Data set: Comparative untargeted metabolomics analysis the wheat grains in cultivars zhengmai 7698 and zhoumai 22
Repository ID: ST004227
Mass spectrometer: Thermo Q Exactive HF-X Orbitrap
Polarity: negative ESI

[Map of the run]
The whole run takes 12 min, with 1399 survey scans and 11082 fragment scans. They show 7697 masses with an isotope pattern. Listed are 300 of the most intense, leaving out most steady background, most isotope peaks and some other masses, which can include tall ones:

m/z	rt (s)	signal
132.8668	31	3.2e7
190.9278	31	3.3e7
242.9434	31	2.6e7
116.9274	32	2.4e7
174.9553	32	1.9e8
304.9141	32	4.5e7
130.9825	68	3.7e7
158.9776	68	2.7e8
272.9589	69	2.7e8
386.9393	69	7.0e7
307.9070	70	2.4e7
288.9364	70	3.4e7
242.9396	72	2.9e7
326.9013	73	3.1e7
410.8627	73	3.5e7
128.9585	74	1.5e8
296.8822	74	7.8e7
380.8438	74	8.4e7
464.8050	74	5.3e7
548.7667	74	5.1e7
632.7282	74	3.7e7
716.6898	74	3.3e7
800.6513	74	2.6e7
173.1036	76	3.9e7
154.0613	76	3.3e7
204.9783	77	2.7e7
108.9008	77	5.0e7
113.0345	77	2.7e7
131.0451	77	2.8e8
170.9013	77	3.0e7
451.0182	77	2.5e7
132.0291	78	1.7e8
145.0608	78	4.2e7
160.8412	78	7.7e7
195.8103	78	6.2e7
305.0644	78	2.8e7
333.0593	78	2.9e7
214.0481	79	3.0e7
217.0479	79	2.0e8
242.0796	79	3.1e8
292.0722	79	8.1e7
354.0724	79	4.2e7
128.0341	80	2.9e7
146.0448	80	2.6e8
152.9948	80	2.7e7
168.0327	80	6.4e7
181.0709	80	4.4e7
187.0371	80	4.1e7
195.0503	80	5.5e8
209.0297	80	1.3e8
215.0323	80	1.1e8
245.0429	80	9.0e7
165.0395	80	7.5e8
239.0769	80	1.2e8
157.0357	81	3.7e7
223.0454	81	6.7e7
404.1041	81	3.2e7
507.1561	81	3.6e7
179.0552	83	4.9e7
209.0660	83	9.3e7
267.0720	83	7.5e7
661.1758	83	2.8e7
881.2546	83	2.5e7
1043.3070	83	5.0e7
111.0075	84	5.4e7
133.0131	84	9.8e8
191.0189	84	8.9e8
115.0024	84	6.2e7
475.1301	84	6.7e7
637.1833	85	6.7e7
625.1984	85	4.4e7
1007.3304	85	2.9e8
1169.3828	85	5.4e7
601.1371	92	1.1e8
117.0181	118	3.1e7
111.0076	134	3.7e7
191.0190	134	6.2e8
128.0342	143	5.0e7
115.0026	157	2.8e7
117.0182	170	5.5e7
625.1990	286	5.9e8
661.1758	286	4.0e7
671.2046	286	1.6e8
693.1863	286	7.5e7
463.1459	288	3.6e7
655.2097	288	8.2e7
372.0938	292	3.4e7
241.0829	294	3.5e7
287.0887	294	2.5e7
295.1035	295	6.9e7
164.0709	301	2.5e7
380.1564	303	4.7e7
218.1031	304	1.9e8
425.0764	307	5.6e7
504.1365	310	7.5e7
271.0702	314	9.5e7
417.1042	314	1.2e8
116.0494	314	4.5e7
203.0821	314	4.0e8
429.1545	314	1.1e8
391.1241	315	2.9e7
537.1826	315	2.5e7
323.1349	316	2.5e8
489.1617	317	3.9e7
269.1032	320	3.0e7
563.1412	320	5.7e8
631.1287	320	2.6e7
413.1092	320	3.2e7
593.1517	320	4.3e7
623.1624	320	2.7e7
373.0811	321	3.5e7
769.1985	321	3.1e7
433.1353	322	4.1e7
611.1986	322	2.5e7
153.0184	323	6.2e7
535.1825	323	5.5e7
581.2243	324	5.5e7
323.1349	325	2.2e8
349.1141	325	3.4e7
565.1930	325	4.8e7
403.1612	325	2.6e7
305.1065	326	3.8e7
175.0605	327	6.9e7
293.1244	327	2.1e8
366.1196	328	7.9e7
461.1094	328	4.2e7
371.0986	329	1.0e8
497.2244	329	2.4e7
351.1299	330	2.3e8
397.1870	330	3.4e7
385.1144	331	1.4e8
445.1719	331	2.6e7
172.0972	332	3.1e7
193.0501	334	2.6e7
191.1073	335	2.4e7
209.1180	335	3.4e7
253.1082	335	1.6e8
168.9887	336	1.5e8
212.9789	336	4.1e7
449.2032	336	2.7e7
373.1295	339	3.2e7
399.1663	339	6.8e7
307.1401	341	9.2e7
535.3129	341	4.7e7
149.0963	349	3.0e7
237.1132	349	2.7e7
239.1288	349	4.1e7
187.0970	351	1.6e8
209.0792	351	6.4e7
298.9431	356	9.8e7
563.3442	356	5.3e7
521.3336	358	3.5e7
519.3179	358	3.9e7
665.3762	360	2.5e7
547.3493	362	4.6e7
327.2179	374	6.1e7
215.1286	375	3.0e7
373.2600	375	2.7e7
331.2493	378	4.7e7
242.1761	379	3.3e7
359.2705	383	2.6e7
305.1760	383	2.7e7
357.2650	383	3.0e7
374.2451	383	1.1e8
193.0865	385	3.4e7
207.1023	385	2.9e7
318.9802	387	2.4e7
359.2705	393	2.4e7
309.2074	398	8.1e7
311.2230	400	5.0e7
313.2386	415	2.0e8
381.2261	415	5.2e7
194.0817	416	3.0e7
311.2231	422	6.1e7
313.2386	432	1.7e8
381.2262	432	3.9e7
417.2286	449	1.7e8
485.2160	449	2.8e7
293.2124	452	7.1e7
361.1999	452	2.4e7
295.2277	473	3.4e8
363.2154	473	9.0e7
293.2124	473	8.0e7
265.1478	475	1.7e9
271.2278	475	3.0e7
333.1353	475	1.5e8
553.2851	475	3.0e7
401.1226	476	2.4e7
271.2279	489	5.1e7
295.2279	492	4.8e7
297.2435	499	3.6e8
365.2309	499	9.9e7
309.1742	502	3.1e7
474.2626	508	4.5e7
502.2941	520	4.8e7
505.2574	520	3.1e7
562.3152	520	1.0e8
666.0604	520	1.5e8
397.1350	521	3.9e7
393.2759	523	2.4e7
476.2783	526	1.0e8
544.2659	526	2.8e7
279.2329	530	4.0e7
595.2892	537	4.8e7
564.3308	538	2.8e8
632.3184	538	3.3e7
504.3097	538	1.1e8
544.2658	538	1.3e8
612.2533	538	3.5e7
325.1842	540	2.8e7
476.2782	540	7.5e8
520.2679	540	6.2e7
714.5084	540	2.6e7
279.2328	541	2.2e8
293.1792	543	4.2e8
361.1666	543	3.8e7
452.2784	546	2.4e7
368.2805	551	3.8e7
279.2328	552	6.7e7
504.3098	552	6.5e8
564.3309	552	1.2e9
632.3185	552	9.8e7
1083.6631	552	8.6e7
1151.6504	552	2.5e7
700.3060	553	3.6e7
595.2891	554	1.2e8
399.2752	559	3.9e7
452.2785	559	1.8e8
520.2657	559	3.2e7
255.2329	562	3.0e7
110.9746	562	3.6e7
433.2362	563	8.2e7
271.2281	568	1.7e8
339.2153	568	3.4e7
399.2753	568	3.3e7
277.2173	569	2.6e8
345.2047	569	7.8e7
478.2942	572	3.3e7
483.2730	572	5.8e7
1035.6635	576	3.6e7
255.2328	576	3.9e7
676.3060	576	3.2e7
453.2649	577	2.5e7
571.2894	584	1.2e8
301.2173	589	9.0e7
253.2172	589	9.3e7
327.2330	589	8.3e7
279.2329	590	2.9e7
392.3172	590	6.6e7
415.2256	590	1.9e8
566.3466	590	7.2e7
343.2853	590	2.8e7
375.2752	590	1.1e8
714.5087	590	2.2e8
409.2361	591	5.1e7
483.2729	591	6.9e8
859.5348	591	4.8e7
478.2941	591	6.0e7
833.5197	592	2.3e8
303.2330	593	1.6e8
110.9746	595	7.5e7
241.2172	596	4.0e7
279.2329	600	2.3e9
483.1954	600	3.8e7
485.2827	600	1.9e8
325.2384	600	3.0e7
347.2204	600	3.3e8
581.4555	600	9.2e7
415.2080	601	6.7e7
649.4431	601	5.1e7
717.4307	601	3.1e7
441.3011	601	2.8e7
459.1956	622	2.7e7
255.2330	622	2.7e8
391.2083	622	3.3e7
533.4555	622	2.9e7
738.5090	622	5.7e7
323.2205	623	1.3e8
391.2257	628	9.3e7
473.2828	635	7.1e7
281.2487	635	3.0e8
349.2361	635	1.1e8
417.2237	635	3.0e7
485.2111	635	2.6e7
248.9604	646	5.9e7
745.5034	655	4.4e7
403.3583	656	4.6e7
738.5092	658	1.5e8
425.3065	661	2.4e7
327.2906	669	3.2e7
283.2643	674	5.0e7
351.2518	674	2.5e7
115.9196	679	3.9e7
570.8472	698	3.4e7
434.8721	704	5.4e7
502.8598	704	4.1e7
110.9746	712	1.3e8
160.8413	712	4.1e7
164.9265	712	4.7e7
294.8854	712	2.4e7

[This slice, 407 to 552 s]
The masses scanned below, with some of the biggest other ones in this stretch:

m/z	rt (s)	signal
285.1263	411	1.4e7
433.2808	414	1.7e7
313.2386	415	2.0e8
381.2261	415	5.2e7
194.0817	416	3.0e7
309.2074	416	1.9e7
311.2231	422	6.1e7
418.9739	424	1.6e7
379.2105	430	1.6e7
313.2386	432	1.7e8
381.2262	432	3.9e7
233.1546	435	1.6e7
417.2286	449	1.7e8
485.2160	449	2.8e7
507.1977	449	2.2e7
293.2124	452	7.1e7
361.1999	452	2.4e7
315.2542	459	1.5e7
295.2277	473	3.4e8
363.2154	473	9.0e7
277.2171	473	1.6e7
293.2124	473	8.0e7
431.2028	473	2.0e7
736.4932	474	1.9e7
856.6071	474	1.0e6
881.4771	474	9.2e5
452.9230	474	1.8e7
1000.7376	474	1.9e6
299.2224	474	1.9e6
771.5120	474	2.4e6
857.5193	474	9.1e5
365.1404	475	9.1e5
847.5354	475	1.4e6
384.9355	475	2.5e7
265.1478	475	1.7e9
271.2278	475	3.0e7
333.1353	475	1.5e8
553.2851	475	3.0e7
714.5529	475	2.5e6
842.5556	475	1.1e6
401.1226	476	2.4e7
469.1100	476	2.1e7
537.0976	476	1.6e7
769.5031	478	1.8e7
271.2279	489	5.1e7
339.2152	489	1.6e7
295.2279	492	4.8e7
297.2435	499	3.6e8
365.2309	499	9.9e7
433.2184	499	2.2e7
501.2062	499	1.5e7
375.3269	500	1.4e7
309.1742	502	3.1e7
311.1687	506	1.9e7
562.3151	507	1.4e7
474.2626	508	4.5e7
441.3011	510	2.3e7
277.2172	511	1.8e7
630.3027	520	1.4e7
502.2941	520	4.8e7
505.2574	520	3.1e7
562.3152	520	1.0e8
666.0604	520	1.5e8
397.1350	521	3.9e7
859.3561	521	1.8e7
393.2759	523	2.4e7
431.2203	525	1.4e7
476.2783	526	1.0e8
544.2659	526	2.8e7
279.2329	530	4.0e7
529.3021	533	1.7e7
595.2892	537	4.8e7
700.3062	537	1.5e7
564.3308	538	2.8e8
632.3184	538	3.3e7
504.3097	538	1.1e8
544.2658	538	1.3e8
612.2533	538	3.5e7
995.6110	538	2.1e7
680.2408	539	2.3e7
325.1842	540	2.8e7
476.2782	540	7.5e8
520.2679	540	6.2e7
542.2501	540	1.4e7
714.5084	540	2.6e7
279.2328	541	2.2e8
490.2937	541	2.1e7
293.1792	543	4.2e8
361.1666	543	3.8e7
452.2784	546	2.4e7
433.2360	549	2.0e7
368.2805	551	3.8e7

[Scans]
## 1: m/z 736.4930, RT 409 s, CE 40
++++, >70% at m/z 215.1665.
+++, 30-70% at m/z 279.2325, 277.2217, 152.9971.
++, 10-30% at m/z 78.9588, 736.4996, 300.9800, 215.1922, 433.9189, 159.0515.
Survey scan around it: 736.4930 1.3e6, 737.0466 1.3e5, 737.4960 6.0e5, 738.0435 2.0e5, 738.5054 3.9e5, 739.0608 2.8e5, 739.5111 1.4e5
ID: Probably PE 36:5, C41H72NO8P, as [M-H]-. (p = 0.75).
Annotated peaks:
  78.9588 O3P-
  215.1665 C15H21N-•

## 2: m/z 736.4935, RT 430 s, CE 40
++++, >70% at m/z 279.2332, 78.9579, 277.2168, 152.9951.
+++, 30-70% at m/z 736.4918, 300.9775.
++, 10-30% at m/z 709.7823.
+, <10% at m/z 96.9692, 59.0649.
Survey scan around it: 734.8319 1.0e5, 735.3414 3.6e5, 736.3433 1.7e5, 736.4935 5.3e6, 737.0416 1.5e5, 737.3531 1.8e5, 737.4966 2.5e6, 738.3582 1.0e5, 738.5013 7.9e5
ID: Ion formula C41H71NO8P-; adduct and structure open. (p = 0.99). Likely class: Glycerophospholipids.
Annotated peaks:
  78.9579 O3P-
  96.9692 H2O4P-
  152.9951 C3H6O5P-
  736.4918 C41H71NO8P- precursor

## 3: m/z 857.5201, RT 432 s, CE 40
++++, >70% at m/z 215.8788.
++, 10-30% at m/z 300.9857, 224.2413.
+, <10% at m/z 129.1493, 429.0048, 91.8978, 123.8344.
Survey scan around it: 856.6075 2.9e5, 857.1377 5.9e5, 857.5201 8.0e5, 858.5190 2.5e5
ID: Ion formula probably C45H78O13P-. This scan alone may not settle the call. Some main peaks are unassigned, so the spectrum may be mixed.

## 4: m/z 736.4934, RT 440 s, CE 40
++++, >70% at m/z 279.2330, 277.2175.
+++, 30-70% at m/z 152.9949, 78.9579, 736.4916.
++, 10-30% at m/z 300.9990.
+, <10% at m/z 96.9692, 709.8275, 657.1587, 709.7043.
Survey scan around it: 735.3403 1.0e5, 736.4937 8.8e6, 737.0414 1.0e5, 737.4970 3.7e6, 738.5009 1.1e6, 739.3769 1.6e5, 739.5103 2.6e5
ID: Ion formula probably C41H71NO8P-. This scan alone may not settle the call.

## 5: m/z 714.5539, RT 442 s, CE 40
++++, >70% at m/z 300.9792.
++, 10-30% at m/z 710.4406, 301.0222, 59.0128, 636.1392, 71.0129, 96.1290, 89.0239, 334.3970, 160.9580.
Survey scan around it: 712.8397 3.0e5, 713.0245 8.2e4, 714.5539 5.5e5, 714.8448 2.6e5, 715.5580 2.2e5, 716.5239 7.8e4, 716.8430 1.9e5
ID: Ion formula probably C40H76NO9-. This scan alone may not settle the call. Some main peaks are unassigned, so the spectrum may be mixed.

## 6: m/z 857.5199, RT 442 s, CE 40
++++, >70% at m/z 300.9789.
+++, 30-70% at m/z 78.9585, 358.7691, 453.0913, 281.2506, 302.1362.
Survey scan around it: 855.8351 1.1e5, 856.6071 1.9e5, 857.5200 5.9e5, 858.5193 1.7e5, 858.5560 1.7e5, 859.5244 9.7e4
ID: Ion formula probably C45H78O13P-. This scan alone may not settle the call.

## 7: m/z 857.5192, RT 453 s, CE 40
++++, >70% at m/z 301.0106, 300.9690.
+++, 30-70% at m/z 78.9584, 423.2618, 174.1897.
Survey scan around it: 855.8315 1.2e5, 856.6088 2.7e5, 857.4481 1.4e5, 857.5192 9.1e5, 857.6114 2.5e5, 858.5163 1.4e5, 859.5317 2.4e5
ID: Ion formula probably C45H78O13P-. This scan alone may not settle the call.

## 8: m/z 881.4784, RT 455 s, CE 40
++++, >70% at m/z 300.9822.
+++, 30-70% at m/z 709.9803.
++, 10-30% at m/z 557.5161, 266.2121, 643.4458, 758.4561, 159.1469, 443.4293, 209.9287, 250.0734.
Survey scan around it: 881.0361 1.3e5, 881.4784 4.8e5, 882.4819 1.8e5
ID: Ion formula probably C44H73F3O12P-. Another ion of the same compound would help confirm this.

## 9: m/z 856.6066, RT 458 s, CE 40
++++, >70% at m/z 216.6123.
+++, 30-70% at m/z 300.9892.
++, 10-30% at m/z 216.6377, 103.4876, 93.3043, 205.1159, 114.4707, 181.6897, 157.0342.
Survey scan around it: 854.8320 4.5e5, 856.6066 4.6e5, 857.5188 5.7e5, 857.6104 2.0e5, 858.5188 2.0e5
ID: Ion formula probably C47H87NO10P-. This scan alone may not settle the call. Some main peaks are unassigned, so the spectrum may be mixed.

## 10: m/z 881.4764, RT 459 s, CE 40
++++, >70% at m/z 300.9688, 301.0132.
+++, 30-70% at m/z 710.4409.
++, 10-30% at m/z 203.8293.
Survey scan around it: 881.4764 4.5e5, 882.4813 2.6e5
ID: Ion formula probably C44H73F3O12P-. Another ion of the same compound would help confirm this. (p = 0.71)

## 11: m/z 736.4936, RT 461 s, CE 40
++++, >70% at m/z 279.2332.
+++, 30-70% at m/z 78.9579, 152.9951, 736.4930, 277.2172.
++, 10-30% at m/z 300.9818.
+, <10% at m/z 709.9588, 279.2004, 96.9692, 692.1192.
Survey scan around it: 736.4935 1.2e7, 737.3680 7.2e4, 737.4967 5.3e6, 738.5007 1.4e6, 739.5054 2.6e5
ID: Ion formula probably C41H71NO8P-. This scan alone may not settle the call.

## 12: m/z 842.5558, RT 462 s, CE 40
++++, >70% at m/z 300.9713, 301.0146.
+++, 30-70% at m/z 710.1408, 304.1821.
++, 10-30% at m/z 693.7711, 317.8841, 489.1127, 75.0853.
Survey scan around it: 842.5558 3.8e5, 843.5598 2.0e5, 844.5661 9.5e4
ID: Ion formula probably C45H81NO11P-.

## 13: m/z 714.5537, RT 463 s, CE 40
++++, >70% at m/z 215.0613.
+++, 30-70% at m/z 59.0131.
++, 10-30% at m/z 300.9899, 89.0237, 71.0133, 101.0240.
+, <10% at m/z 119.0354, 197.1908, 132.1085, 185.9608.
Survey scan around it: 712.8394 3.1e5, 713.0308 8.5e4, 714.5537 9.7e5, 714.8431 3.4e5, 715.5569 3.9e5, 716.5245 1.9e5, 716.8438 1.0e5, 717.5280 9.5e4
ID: Ion formula probably C40H76NO9-. Some main peaks are unassigned, so the spectrum may be mixed.

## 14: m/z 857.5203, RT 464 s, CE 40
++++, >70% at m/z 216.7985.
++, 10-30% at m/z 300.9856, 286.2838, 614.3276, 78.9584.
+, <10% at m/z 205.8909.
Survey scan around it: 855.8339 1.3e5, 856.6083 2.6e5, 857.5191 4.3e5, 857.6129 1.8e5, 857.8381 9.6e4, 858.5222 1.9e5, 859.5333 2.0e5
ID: Ion formula probably C45H78O13P-. This scan alone may not settle the call. Some main peaks are unassigned, so the spectrum may be mixed.

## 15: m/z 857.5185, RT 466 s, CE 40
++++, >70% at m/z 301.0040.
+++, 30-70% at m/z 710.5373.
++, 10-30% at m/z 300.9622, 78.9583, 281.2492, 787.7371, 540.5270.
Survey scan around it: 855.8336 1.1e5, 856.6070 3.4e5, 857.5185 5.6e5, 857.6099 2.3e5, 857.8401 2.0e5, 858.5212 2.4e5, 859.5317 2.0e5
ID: Probably PI 36:4, C45H79O13P, as [M-H]-. This scan alone may not settle the call. (p = 0.77).
Annotated peaks:
  78.9583 O3P-

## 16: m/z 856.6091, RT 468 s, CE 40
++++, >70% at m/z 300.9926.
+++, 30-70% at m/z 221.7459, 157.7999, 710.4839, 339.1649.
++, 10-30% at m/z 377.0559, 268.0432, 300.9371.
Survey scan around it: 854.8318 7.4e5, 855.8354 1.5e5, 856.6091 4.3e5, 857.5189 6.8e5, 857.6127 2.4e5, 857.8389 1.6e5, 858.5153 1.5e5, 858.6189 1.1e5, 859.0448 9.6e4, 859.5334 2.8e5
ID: Ion formula probably C47H87NO10P-. This scan alone may not settle the call.

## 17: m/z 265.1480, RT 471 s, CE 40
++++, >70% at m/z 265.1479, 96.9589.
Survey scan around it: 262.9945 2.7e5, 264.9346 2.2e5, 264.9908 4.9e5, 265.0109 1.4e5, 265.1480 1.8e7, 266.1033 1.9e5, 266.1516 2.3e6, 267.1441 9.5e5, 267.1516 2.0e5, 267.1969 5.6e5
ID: Likely Dodecyl sulfate, CCCCCCCCCCCCOS(=O)(=O)O or a close isomer (C12H26O4S, [M-H]-). (p = 0.74). Likely class: Organic sulfuric acids and derivatives. This scan alone may not settle the call.
Annotated peaks:
  96.9589 HO4S-
  265.1479 C12H25O4S- precursor

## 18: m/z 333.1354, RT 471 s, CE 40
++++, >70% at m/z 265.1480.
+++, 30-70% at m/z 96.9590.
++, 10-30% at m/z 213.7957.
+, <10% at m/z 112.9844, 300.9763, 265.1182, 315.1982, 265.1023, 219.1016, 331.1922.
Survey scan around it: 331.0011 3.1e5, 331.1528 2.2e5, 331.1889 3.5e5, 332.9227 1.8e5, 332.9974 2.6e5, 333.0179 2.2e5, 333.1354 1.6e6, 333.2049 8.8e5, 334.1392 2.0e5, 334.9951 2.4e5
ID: Appears at about the same time as scan 17, and together they fit one molecule, C12H26O4S, as [M-H]- there and [M-H+HCOONa]- here. The ion is then C13H26NaO6S-.

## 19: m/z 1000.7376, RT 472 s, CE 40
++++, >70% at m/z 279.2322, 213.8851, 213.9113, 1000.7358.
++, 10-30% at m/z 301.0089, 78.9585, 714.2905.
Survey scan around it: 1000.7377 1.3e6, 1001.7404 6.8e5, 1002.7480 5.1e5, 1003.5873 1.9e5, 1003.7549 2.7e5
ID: Tentatively CCCCCC=CCC=CCCCCCCCC(=O)NCCOP(=O)(O)OCC(COC(=O)CCCCCCCC=CCC=CCCCCC)OC(=O)CCCCCCCC=CC=CCCCCCC or a related isomer (C59H104NO9P, [M-H]-).

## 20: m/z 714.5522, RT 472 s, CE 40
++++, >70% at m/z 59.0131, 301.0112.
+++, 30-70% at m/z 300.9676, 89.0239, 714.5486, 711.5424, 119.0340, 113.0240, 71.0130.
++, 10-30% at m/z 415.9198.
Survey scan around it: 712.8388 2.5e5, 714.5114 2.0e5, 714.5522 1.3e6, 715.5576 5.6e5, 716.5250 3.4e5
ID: A weak lead: HexCer 34:1;O3, C40H77NO9, [M-H]-.

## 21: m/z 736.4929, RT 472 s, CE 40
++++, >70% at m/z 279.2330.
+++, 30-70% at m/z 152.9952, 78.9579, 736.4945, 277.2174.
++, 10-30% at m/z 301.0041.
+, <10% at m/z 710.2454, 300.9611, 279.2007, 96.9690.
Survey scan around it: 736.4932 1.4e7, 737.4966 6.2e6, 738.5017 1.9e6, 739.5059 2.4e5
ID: Ion formula probably C41H71NO8P-. This scan alone may not settle the call.

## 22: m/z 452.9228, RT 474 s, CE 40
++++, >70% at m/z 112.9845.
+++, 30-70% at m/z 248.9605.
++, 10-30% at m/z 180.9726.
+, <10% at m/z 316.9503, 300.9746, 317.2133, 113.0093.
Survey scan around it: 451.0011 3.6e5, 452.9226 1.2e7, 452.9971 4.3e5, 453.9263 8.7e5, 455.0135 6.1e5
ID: Likely inorganic or metal-containing ion. (p = 0.80)

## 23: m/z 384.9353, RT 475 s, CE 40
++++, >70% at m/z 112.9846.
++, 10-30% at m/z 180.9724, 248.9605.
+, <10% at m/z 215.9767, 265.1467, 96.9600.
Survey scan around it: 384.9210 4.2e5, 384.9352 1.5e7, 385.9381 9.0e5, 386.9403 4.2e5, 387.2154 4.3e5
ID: Probably not a sample metabolite as such: salt cluster ion, C6O6F9Na2-. (p = 0.96)

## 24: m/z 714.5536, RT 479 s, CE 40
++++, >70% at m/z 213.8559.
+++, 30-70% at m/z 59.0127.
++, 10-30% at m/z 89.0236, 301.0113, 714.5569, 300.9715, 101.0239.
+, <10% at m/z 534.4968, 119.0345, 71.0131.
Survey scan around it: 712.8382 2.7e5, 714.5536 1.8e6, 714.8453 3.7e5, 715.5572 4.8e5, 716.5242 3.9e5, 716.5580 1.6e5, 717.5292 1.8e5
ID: Ion formula probably C40H76NO9-. Some main peaks are unassigned, so the spectrum may be mixed.

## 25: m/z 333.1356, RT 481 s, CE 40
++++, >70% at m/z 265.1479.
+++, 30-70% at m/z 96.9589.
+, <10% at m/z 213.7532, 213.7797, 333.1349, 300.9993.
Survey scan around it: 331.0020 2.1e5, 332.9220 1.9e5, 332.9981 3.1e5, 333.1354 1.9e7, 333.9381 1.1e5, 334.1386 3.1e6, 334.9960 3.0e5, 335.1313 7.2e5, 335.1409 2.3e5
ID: Elutes with scan 17, and the two masses fit one molecule, C12H26O4S, as [M-H]- there and [M-H+HCOONa]- here. So this ion is probably C13H26NaO6S-.

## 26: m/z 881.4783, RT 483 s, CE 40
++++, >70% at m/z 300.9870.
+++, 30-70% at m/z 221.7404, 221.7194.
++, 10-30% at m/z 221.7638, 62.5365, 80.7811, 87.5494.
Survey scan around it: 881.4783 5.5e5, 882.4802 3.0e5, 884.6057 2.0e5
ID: Ion formula probably C44H73F3O12P-. Another ion of the same compound would help confirm this. Some main peaks are unassigned, so the spectrum may be mixed.

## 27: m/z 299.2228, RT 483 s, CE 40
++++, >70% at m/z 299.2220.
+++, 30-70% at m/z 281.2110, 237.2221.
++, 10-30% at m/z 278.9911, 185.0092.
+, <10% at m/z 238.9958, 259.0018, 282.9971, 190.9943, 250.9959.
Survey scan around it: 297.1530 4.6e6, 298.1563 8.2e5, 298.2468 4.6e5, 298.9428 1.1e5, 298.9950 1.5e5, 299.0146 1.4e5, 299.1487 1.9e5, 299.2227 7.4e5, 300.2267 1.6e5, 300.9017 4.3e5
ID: Ion formula probably C17H31O4-. The call may need more than this one scan. The spectrum may be mixed.

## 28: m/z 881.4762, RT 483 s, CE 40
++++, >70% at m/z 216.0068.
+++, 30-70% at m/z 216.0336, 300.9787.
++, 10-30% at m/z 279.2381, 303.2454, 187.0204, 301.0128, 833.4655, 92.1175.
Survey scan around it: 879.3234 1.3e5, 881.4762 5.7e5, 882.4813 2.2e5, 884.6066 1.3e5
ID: Ion formula probably C44H73F3O12P-. Another ion of the same compound would help confirm this. (p = 0.81)

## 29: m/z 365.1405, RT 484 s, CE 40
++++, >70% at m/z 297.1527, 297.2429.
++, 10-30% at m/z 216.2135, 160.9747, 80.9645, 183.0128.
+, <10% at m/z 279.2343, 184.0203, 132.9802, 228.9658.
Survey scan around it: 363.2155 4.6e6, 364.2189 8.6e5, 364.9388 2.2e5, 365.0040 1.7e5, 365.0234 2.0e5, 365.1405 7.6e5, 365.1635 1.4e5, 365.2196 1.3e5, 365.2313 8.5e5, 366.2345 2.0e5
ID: Ion formula C17H26NaO5S-; adduct and structure open. Another ion of the same compound would help confirm this. The spectrum may be mixed.

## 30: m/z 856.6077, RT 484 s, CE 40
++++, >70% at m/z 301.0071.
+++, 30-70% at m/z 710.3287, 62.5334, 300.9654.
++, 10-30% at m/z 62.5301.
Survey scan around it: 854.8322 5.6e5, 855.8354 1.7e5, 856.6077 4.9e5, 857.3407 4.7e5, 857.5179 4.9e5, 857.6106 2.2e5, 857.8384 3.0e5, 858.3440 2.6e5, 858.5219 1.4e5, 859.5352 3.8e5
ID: Ion formula probably C47H87NO10P-.

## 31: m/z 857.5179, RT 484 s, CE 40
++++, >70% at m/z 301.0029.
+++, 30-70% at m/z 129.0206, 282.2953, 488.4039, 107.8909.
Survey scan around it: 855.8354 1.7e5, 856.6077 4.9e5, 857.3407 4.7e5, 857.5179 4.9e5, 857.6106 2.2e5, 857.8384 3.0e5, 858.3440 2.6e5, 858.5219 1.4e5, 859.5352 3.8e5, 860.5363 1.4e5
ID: Ion formula probably C45H78O13P-. This scan alone may not settle the call. The spectrum may be mixed.

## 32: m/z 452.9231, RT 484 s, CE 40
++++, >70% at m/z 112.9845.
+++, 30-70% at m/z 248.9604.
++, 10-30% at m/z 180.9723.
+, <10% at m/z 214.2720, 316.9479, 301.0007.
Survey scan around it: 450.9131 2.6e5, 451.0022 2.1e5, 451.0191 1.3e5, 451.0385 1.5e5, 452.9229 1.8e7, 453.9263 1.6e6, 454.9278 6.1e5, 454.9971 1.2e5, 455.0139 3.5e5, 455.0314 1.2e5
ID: Likely inorganic or metal-containing ion. (p = 0.80)

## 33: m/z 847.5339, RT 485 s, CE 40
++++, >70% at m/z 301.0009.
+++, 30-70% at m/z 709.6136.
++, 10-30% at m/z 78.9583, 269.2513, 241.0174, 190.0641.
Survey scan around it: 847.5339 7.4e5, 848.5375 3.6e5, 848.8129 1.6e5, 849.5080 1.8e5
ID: Ion formula probably C44H80O13P-. This scan alone may not settle the call.

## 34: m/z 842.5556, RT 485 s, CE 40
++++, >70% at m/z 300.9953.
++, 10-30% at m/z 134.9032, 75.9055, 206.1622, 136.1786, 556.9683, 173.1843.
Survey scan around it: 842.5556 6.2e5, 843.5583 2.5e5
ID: Ion formula probably C45H81NO11P-. Some main peaks are unassigned, so the spectrum may be mixed.

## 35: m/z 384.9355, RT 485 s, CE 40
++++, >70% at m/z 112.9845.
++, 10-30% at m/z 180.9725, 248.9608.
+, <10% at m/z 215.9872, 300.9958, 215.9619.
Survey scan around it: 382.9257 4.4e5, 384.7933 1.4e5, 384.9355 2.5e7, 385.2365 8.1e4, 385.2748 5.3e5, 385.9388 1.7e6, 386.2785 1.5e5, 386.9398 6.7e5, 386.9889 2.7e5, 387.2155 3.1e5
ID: Probably not a sample metabolite as such: salt cluster ion, C6O6F9Na2-. (p = 0.96)

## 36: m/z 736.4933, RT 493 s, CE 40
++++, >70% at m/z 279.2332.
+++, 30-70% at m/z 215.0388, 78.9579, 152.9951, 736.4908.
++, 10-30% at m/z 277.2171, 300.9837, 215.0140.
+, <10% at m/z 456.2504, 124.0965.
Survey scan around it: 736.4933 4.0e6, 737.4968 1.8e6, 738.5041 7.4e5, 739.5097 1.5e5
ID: Ion formula probably C41H71NO8P-. This scan alone may not settle the call.

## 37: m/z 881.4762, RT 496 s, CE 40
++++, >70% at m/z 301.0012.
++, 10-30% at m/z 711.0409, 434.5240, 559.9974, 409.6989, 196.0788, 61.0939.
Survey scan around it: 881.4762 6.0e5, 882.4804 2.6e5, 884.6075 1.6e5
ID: Ion formula probably C44H73F3O12P-. Another ion of the same compound would help confirm this.

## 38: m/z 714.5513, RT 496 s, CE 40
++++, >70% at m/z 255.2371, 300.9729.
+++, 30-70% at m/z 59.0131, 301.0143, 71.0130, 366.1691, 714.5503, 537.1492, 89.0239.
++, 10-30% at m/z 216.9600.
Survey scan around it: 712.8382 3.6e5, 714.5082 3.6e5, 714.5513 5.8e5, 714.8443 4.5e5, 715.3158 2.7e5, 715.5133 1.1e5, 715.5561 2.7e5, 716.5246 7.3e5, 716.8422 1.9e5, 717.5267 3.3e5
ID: Ion formula C40H76NO9-; adduct and structure open. This scan alone may not settle the call. Some main peaks are unassigned, so the spectrum may be mixed. The spectrum may be mixed.

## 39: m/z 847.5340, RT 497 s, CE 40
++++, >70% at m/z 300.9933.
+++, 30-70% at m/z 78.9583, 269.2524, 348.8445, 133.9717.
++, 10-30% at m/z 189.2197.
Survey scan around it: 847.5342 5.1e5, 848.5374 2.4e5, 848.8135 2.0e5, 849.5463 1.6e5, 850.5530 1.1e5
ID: Ion formula probably C44H80O13P-. This scan alone may not settle the call.

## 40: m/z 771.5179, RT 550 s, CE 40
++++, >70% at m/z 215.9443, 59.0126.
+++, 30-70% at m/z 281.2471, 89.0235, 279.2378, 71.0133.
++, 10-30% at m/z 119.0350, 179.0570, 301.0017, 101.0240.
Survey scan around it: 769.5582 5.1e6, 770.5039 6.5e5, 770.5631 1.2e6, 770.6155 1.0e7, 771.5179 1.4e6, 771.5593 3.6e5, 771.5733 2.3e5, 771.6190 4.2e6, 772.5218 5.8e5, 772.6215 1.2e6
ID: No confident formula. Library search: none. The spectrum may be mixed.

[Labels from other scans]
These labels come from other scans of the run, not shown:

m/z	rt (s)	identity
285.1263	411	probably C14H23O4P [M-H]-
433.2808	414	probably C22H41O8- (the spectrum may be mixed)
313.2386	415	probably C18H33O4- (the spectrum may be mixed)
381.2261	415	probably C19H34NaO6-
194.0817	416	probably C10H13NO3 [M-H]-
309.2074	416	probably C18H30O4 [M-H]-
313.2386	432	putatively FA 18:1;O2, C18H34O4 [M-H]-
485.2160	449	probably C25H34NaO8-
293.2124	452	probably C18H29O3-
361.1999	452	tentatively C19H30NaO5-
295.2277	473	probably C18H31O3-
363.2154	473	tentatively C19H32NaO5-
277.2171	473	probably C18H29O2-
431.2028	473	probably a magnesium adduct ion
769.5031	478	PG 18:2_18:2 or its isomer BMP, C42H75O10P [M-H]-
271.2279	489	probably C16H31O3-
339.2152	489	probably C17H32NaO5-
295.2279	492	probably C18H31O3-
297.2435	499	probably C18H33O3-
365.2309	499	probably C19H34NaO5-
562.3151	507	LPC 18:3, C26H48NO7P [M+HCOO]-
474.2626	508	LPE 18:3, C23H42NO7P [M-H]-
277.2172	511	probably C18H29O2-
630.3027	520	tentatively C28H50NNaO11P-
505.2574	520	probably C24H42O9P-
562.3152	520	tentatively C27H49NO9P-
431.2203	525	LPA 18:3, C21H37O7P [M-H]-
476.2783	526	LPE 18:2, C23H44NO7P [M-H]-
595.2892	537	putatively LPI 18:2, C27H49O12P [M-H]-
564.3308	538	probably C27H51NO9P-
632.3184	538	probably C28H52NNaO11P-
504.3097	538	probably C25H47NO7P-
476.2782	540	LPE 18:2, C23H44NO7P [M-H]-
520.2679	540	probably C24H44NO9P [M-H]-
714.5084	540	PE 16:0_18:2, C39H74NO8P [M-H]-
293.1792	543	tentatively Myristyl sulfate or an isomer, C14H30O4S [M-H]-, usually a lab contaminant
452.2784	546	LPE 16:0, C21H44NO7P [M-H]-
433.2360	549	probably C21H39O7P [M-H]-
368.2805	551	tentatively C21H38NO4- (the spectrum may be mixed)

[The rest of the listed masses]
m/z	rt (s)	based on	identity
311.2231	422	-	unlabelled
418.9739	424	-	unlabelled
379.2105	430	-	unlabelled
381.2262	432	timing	probably [M-H+HCOONa]- of the molecule that gives 313.2386 (putatively FA 18:1;O2)
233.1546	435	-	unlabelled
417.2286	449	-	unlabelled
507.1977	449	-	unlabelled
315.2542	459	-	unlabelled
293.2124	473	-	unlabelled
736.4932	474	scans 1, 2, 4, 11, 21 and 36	likely PE 36:5, C41H72NO8P [M-H]-
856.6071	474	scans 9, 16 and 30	tentatively C47H87NO10P- (the spectrum may be mixed)
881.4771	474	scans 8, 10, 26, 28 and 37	tentatively C44H73F3O12P-
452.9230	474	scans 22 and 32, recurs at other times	probably an inorganic or metal-containing ion (perhaps background, or a peak's tail)
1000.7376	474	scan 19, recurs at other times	tentatively CCCCCC=CCC=CCCCCCCCC(=O)NCCOP(=O)(O)OCC(COC(=O)CCCCCCCC=CCC=CCCCCC)OC(=O)CCCCCCCC=CC=CCCCCCC or an isomer, C59H104NO9P [M-H]- (perhaps background, or a peak's tail)
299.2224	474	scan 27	tentatively C17H31O4- (the spectrum may be mixed)
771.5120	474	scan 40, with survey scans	probably an isotope peak of 769.5031
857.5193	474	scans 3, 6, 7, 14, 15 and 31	likely PI 36:4, C45H79O13P [M-H]-
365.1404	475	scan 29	probably C17H26NaO5S- (the spectrum may be mixed)
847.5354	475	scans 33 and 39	tentatively C44H80O13P-
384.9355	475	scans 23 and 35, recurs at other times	probably a salt cluster ion (perhaps background, or a peak's tail)
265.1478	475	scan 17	likely Dodecyl sulfate or an isomer, C12H26O4S [M-H]-, usually a lab contaminant
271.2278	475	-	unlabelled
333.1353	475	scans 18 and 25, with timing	probably [M-H+HCOONa]- of the molecule that gives 265.1478 (likely Dodecyl sulfate or an isomer), usually a lab contaminant
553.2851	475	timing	probably [2M+Na-2H]- of the molecule that gives 265.1478 (likely Dodecyl sulfate or an isomer), usually a lab contaminant
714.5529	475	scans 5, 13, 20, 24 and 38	tentatively HexCer 34:1;O3, C40H77NO9 [M-H]-
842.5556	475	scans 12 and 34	tentatively C45H81NO11P-
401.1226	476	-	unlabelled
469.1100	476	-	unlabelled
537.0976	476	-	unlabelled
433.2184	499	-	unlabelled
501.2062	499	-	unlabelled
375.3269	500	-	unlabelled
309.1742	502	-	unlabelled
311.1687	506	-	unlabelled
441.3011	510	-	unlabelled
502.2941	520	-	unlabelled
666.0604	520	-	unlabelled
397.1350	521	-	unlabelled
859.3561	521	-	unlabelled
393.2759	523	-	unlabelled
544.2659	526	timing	probably [M-H+HCOONa]- of the molecule that gives 476.2783 (LPE 18:2)
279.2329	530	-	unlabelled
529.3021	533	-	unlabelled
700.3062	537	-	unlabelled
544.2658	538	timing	probably [M-H+HCOONa]- of the molecule that gives 476.2782 (LPE 18:2)
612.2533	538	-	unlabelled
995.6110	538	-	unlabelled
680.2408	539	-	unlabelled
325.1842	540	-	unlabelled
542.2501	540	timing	probably [M+Na-2H]- of the molecule that gives 520.2679 (C24H44NO9P)
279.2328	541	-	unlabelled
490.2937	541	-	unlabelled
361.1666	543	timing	probably [M-H+HCOONa]- of the molecule that gives 293.1792 (tentatively Myristyl sulfate or an isomer), usually a lab contaminant

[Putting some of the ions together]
- At 432 s, 2 masses probably come from one molecule, putatively FA 18:1;O2 (C18H34O4): 313.2386 [M-H]- and 381.2262 [M-H+HCOONa]-.
- At 475 s, 3 masses probably come from one molecule, likely Dodecyl sulfate or an isomer (C12H26O4S), usually a lab contaminant: 265.1478 [M-H]-, 333.1353 [M-H+HCOONa]- and 553.2851 [2M+Na-2H]-.
- At 526 s, 2 masses probably come from one molecule, LPE 18:2 (C23H44NO7P): 476.2783 [M-H]- and 544.2659 [M-H+HCOONa]-.
- At 540 s, 2 masses probably come from one molecule, LPE 18:2 (C23H44NO7P): 476.2782 [M-H]- and 544.2658 [M-H+HCOONa]-.
- At 540 s, 2 masses probably come from one molecule, C24H44NO9P: 520.2679 [M-H]- and 542.2501 [M+Na-2H]-.
- At 543 s, 2 masses probably come from one molecule, tentatively Myristyl sulfate or an isomer (C14H30O4S), usually a lab contaminant: 293.1792 [M-H]- and 361.1666 [M-H+HCOONa]-.